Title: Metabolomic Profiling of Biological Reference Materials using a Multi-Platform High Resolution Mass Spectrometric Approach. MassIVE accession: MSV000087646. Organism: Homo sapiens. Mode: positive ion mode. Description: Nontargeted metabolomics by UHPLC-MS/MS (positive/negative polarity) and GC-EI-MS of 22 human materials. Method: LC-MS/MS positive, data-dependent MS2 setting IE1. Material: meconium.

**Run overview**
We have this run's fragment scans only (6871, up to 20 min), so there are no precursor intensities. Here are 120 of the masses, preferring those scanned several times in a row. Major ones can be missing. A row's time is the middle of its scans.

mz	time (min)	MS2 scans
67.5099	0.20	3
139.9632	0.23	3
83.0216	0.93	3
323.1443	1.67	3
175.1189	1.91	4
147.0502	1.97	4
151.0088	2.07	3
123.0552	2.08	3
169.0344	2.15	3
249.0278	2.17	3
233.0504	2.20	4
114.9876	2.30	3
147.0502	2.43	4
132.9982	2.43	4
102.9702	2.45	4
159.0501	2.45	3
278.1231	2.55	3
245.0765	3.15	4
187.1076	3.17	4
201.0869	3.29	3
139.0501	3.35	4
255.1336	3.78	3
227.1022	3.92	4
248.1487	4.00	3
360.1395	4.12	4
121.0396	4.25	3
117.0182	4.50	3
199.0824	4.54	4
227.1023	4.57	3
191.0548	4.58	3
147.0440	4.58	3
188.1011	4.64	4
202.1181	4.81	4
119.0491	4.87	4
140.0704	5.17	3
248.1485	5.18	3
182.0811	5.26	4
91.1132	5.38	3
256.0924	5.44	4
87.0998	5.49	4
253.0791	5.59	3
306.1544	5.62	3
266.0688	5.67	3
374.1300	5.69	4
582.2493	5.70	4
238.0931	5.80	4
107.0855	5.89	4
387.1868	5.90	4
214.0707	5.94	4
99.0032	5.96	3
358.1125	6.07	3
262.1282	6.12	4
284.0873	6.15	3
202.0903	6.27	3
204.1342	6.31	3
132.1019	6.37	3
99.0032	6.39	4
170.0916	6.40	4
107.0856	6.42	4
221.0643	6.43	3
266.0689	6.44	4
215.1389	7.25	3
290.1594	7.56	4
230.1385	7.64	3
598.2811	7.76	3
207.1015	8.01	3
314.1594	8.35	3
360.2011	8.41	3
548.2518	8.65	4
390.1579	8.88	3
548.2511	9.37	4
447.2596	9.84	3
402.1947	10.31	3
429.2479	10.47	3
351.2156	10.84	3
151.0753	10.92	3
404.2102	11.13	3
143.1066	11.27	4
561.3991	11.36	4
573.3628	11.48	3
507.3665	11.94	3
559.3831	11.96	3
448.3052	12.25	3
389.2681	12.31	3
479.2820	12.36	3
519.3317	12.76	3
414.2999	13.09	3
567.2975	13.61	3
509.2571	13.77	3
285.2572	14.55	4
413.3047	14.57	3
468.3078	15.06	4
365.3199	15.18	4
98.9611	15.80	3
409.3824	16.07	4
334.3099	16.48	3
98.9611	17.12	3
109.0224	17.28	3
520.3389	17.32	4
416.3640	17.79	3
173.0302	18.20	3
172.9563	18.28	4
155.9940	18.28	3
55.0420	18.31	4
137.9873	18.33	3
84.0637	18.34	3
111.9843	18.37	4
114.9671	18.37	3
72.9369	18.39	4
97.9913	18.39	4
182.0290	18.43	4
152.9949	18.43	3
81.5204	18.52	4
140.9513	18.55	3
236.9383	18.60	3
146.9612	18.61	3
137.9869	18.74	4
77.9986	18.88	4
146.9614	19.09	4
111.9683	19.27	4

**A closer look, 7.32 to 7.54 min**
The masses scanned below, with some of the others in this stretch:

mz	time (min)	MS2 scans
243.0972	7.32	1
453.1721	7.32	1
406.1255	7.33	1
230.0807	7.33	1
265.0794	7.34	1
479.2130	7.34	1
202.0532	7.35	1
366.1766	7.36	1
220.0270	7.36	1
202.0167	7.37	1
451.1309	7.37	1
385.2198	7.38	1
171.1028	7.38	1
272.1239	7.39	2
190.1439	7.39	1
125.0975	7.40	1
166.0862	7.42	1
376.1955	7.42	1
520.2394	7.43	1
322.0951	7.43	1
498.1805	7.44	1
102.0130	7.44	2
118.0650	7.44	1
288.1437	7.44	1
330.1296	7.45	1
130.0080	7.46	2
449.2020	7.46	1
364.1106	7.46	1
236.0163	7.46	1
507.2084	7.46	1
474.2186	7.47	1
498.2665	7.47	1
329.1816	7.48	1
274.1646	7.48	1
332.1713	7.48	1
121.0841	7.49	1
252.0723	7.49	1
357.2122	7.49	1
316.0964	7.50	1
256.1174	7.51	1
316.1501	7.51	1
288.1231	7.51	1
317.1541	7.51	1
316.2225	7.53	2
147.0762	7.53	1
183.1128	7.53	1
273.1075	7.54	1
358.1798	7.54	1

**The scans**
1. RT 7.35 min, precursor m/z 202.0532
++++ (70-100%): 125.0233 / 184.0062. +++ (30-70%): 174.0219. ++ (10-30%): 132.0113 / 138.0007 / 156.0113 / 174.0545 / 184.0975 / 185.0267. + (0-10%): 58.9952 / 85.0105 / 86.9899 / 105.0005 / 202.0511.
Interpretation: C8H12NO3S+; most likely C8H11NO3S as [M+H]+. No structure assigned. Estimated probability 0.81.

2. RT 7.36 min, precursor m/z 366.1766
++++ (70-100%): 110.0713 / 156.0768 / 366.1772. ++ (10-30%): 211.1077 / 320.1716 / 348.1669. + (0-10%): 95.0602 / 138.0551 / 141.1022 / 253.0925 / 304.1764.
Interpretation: C16H24N5O5+; most likely C16H23N5O5 as [M+H]+. No structure assigned. Estimated probability 0.95. Likely class: Carboxylic acids and derivatives.

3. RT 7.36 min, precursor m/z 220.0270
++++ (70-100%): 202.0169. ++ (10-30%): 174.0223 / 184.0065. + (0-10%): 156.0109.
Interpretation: Assigned ions: 202.0169 C7H8NO4S+, 184.0065 C7H6NO3S+, 174.0223 C6H8NO3S+, 156.0109 C6H6NO2S+. C7H10NO5S+; most likely C7H9NO5S as [M+H]+. No structure assigned. Estimated probability 0.70. Likely class: Carboxylic acids and derivatives.
Candidates for C7H9NO5S [M+H]+, with the chance of each:
0.09 O=C(O)CC1SCC(C(=O)O)NC1=O (in silico)
0.04 O=C(O)C=CC(=O)NC(CS)C(=O)O (in silico)
0.87 other

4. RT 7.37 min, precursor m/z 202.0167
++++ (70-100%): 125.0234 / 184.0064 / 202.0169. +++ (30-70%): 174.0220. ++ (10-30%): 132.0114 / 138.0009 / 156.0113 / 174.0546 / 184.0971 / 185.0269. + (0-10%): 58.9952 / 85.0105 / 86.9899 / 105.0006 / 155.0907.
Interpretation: Appears at about the same time as scan 3, and together they fit one molecule, C7H9NO5S, as [M+H]+ there and [M+H-H2O]+ here. That would make the ion C7H8NO4S+.

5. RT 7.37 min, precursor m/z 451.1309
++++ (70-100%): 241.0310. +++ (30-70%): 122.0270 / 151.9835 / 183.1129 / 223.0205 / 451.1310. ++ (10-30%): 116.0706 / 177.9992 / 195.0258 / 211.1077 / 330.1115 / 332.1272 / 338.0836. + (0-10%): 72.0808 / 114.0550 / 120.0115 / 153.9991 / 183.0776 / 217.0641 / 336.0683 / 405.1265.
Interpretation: Peaks explained: 332.1272 C13H22N3O5S+, 211.1077 C10H15N2O3+, 183.1129 C9H15N2O2+, 122.0270 C3H8NO2S+. C16H27N4O7S2+; most likely C16H26N4O7S2 as [M+H]+. No structure assigned. Estimated probability 0.95.
Candidates for C16H26N4O7S2 [M+H]+, with the chance of each:
0.17 CC(C)C(NC(=O)C1CCC(=O)N1)C(=O)NC(CSSCC(N)C(=O)O)C(=O)O (in silico)
0.83 other

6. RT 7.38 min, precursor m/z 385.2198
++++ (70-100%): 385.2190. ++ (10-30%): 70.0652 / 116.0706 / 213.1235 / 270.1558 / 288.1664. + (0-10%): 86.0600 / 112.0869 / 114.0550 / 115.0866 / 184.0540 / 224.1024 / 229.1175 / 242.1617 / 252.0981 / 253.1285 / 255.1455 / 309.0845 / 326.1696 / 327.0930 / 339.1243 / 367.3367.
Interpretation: C16H29N6O5+; most likely C16H28N6O5 as [M+H]+. No structure assigned. Estimated probability 0.99. Likely class: Polypeptides.

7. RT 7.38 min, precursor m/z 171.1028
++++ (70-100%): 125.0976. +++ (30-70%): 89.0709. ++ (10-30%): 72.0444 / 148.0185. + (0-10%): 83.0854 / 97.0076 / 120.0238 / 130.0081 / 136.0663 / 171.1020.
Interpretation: Neutral losses: CH2O2 to 125.0976. Small ions: 83.0854 C6H11+.

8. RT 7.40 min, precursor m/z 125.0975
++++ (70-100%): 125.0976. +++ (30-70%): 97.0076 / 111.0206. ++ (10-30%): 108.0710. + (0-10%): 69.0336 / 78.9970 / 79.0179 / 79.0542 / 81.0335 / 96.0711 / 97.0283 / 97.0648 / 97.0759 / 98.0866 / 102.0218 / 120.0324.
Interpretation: Neutral losses: NH3 to 108.0710, HCN to 98.0866. Small ions: 97.0648 C6H9O+, 81.0335 C5H5O+.

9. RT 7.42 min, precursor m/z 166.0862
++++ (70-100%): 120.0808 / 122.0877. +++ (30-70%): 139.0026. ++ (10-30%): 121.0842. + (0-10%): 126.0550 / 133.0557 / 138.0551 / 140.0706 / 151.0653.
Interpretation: [M+H]+ of C9H11NO2, probably Phenylalanine, NC(Cc1ccccc1)C(=O)O. Much of the strong signal is not assigned to this ion.

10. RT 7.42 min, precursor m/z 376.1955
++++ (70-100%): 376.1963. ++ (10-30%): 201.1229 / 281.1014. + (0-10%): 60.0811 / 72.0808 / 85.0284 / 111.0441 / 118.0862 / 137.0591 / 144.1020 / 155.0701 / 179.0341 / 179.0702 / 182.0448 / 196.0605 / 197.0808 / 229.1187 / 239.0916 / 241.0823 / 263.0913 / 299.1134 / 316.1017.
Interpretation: Small ions: 155.0701 C8H11O3+, 118.0862 C5H12NO2+, 111.0441 C6H7O2+, 85.0284 C4H5O2+, 60.0811 C3H10N+. Often a marker: 85.0284 (the acylcarnitine marker); isomers are possible.

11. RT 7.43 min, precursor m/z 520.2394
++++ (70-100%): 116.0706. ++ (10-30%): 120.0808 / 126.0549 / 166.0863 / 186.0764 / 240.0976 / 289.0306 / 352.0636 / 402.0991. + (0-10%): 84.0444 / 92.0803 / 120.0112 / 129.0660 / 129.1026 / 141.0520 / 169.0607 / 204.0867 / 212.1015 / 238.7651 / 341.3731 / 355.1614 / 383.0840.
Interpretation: Small ions: 129.1026 C6H13N2O+, 129.0660 C5H9N2O2+, 126.0549 C6H8NO2+, 120.0808 C8H10N+, 116.0706 C5H10NO2+.

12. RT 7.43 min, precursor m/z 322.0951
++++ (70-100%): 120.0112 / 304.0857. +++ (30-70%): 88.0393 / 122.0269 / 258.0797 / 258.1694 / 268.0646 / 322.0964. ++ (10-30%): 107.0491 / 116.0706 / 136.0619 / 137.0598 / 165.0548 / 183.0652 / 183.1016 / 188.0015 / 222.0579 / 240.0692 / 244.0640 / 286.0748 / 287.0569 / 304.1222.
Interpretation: Composition C12H20NO7S+; not identified further. Estimated probability 0.92.

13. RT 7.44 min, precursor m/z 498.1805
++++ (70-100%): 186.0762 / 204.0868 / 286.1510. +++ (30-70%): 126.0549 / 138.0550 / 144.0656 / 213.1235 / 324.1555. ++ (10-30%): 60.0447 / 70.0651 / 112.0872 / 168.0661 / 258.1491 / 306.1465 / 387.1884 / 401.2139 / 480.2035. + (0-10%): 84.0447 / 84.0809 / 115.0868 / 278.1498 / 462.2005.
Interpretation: Assigned ions: 204.0868 C8H14NO5+, 186.0762 C8H12NO4+, 144.0656 C6H10NO3+, 126.0549 C6H8NO2+. Composition C19H32NO14+; not identified further. Estimated probability 0.91. Likely class: Organooxygen compounds.

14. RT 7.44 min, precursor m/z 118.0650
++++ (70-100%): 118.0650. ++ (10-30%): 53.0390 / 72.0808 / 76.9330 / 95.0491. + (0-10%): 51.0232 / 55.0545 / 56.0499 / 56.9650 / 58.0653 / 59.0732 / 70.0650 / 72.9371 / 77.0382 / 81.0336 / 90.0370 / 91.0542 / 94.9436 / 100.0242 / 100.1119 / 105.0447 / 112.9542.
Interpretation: Composition C8H8N+; not identified further.

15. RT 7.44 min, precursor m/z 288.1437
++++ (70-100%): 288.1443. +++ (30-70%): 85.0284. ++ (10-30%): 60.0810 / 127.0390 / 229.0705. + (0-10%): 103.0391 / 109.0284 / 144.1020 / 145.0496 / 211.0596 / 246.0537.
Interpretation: Composition C13H22NO6+; not identified further. Estimated probability 1.00. Likely class: Fatty Acyls.

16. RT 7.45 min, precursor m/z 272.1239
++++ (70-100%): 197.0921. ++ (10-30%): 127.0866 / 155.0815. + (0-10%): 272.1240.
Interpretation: C11H18N3O5+; most likely C11H17N3O5 as [M+H]+. No structure assigned. Estimated probability 0.97. Likely class: Carboxylic acids and derivatives.

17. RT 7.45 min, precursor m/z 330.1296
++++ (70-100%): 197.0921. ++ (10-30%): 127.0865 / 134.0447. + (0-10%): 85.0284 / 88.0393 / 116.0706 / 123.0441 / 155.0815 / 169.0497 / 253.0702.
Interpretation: C13H20N3O7+; most likely C13H19N3O7 as [M+H]+. No structure assigned. Estimated probability 0.93. Likely class: Carboxylic acids and derivatives.
Candidates for C13H19N3O7 [M+H]+, with the chance of each:
0.10 CC(C)C1N=C(O)C(CC(=O)NC(CC(=O)O)C(=O)O)N=C1O (in silico)
0.90 other

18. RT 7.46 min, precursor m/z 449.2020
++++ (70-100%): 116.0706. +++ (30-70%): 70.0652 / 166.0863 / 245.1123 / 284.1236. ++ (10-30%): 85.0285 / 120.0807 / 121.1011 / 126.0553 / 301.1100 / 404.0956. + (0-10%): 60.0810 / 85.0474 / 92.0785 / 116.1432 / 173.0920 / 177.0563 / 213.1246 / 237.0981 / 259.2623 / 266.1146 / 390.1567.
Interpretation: Assigned product ions: 166.0863 C9H12NO2+, 116.0706 C5H10NO2+. C21H29N4O7+; most likely C21H28N4O7 as [M+H]+. No structure assigned. Estimated probability 0.94. Likely class: Carboxylic acids and derivatives.

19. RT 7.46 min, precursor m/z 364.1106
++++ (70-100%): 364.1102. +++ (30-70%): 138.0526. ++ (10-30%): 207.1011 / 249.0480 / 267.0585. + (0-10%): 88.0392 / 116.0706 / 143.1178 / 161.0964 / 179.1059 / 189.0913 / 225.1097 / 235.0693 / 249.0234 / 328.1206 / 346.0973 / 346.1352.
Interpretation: Tentative composition C14H19N3NaO7+. Another ion of the same compound would help confirm this. Estimated probability 0.76.

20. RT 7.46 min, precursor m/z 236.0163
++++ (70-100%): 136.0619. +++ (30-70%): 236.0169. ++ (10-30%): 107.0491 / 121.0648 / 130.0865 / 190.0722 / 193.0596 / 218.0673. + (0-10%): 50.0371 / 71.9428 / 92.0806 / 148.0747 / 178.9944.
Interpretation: Composition C8H7NNaO6+; not identified further. Another ion of the same compound would help confirm this.

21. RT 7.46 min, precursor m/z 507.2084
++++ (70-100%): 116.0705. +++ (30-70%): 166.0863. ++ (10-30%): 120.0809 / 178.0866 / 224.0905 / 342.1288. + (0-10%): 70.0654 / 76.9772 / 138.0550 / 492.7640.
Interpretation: Assigned ions: 166.0863 C9H12NO2+, 120.0809 C8H10N+, 116.0705 C5H10NO2+. C23H31N4O9+; most likely C23H30N4O9 as [M+H]+. No structure assigned. Estimated probability 0.95.
Candidates for C23H30N4O9 [M+H]+, with the chance of each:
0.20 NC(CCC(=O)O)C(=O)NC(CC(=O)O)C(=O)NC(Cc1ccccc1)C(=O)N1CCCC1C(=O)O (in silico)
0.80 other

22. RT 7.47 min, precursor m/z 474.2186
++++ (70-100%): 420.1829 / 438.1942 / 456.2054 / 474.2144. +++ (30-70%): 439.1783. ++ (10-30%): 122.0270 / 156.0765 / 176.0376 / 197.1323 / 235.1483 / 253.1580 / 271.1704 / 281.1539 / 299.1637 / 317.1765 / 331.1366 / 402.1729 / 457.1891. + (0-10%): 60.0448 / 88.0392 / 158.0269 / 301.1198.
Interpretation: Small ions: 156.0765 C6H10N3O2+, 88.0392 C3H6NO2+, 60.0448 C2H6NO+.

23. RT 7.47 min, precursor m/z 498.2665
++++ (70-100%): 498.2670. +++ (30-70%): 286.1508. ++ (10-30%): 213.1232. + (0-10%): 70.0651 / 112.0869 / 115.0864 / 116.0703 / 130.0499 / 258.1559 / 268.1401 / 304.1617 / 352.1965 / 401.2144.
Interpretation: C21H36N7O7+; most likely C21H35N7O7 as [M+H]+. No structure assigned. Estimated probability 1.00.

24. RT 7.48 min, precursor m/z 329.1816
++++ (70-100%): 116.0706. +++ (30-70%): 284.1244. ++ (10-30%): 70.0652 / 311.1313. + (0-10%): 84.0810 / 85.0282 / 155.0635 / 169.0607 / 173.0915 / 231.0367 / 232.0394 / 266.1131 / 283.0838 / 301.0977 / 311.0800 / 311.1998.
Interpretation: Assigned product ions: 284.1244 C12H18N3O5+, 116.0706 C5H10NO2+, 70.0652 C4H8N+. Tentative composition C14H25N4O5+. Estimated probability 0.58.

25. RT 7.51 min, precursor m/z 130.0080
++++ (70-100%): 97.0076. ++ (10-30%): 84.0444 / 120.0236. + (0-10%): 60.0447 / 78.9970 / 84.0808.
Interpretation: Probably not a sample metabolite as such: aluminium adduct ion, AlC3H5NO3+. Estimated probability 0.52.

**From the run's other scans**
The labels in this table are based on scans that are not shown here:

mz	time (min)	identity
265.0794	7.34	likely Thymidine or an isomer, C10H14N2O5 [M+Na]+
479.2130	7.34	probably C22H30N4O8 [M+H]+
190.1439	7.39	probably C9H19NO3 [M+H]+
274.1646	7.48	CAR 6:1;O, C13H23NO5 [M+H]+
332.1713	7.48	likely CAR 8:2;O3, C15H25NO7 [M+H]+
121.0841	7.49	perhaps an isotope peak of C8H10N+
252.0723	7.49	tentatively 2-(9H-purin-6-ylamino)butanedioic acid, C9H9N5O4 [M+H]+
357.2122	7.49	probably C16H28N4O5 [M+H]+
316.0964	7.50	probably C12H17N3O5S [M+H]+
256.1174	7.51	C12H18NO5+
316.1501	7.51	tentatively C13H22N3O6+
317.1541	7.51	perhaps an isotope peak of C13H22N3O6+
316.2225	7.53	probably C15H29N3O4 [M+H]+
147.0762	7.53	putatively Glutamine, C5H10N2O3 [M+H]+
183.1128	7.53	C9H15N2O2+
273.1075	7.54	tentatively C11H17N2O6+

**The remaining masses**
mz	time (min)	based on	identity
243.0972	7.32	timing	probably [M+H]+ of the molecule that gives 265.0794 (likely Thymidine or an isomer)
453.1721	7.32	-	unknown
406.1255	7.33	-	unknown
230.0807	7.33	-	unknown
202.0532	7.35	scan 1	probably C8H11NO3S [M+H]+
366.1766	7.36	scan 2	probably C16H23N5O5 [M+H]+
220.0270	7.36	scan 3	probably C7H9NO5S [M+H]+
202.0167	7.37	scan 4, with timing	probably [M+H-H2O]+ of the molecule that gives 220.0270 (C7H9NO5S)
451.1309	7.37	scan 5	probably C16H26N4O7S2 [M+H]+
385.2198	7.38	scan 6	probably C16H28N6O5 [M+H]+
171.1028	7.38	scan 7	unknown
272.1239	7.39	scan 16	probably C11H17N3O5 [M+H]+
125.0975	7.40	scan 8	unknown
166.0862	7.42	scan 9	likely Phenylalanine, C9H11NO2 [M+H]+ (the spectrum may be mixed)
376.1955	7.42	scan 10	unknown
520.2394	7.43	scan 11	unknown
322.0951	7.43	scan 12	C12H20NO7S+
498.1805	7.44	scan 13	C19H32NO14+
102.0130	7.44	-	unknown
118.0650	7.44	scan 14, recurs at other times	probably C8H8N+ (perhaps background, or a peak's tail)
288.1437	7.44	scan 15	C13H22NO6+
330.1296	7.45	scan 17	probably C13H19N3O7 [M+H]+
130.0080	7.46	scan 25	probably an aluminium adduct ion
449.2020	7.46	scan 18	probably C21H28N4O7 [M+H]+
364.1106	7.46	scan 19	tentatively C14H19N3NaO7+
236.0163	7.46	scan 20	probably C8H7NNaO6+
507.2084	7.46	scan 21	probably C23H30N4O9 [M+H]+
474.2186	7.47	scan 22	unknown
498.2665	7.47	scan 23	probably C21H35N7O7 [M+H]+
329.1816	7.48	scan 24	tentatively C14H25N4O5+
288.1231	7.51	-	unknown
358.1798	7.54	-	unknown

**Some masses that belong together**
- At 7.34 min, 2 masses probably come from one molecule, likely Thymidine or an isomer (C10H14N2O5): 265.0794 [M+Na]+ and 243.0972 [M+H]+.
- At 7.36 min, 2 masses probably come from one molecule, C7H9NO5S: 220.0270 [M+H]+ and 202.0167 [M+H-H2O]+.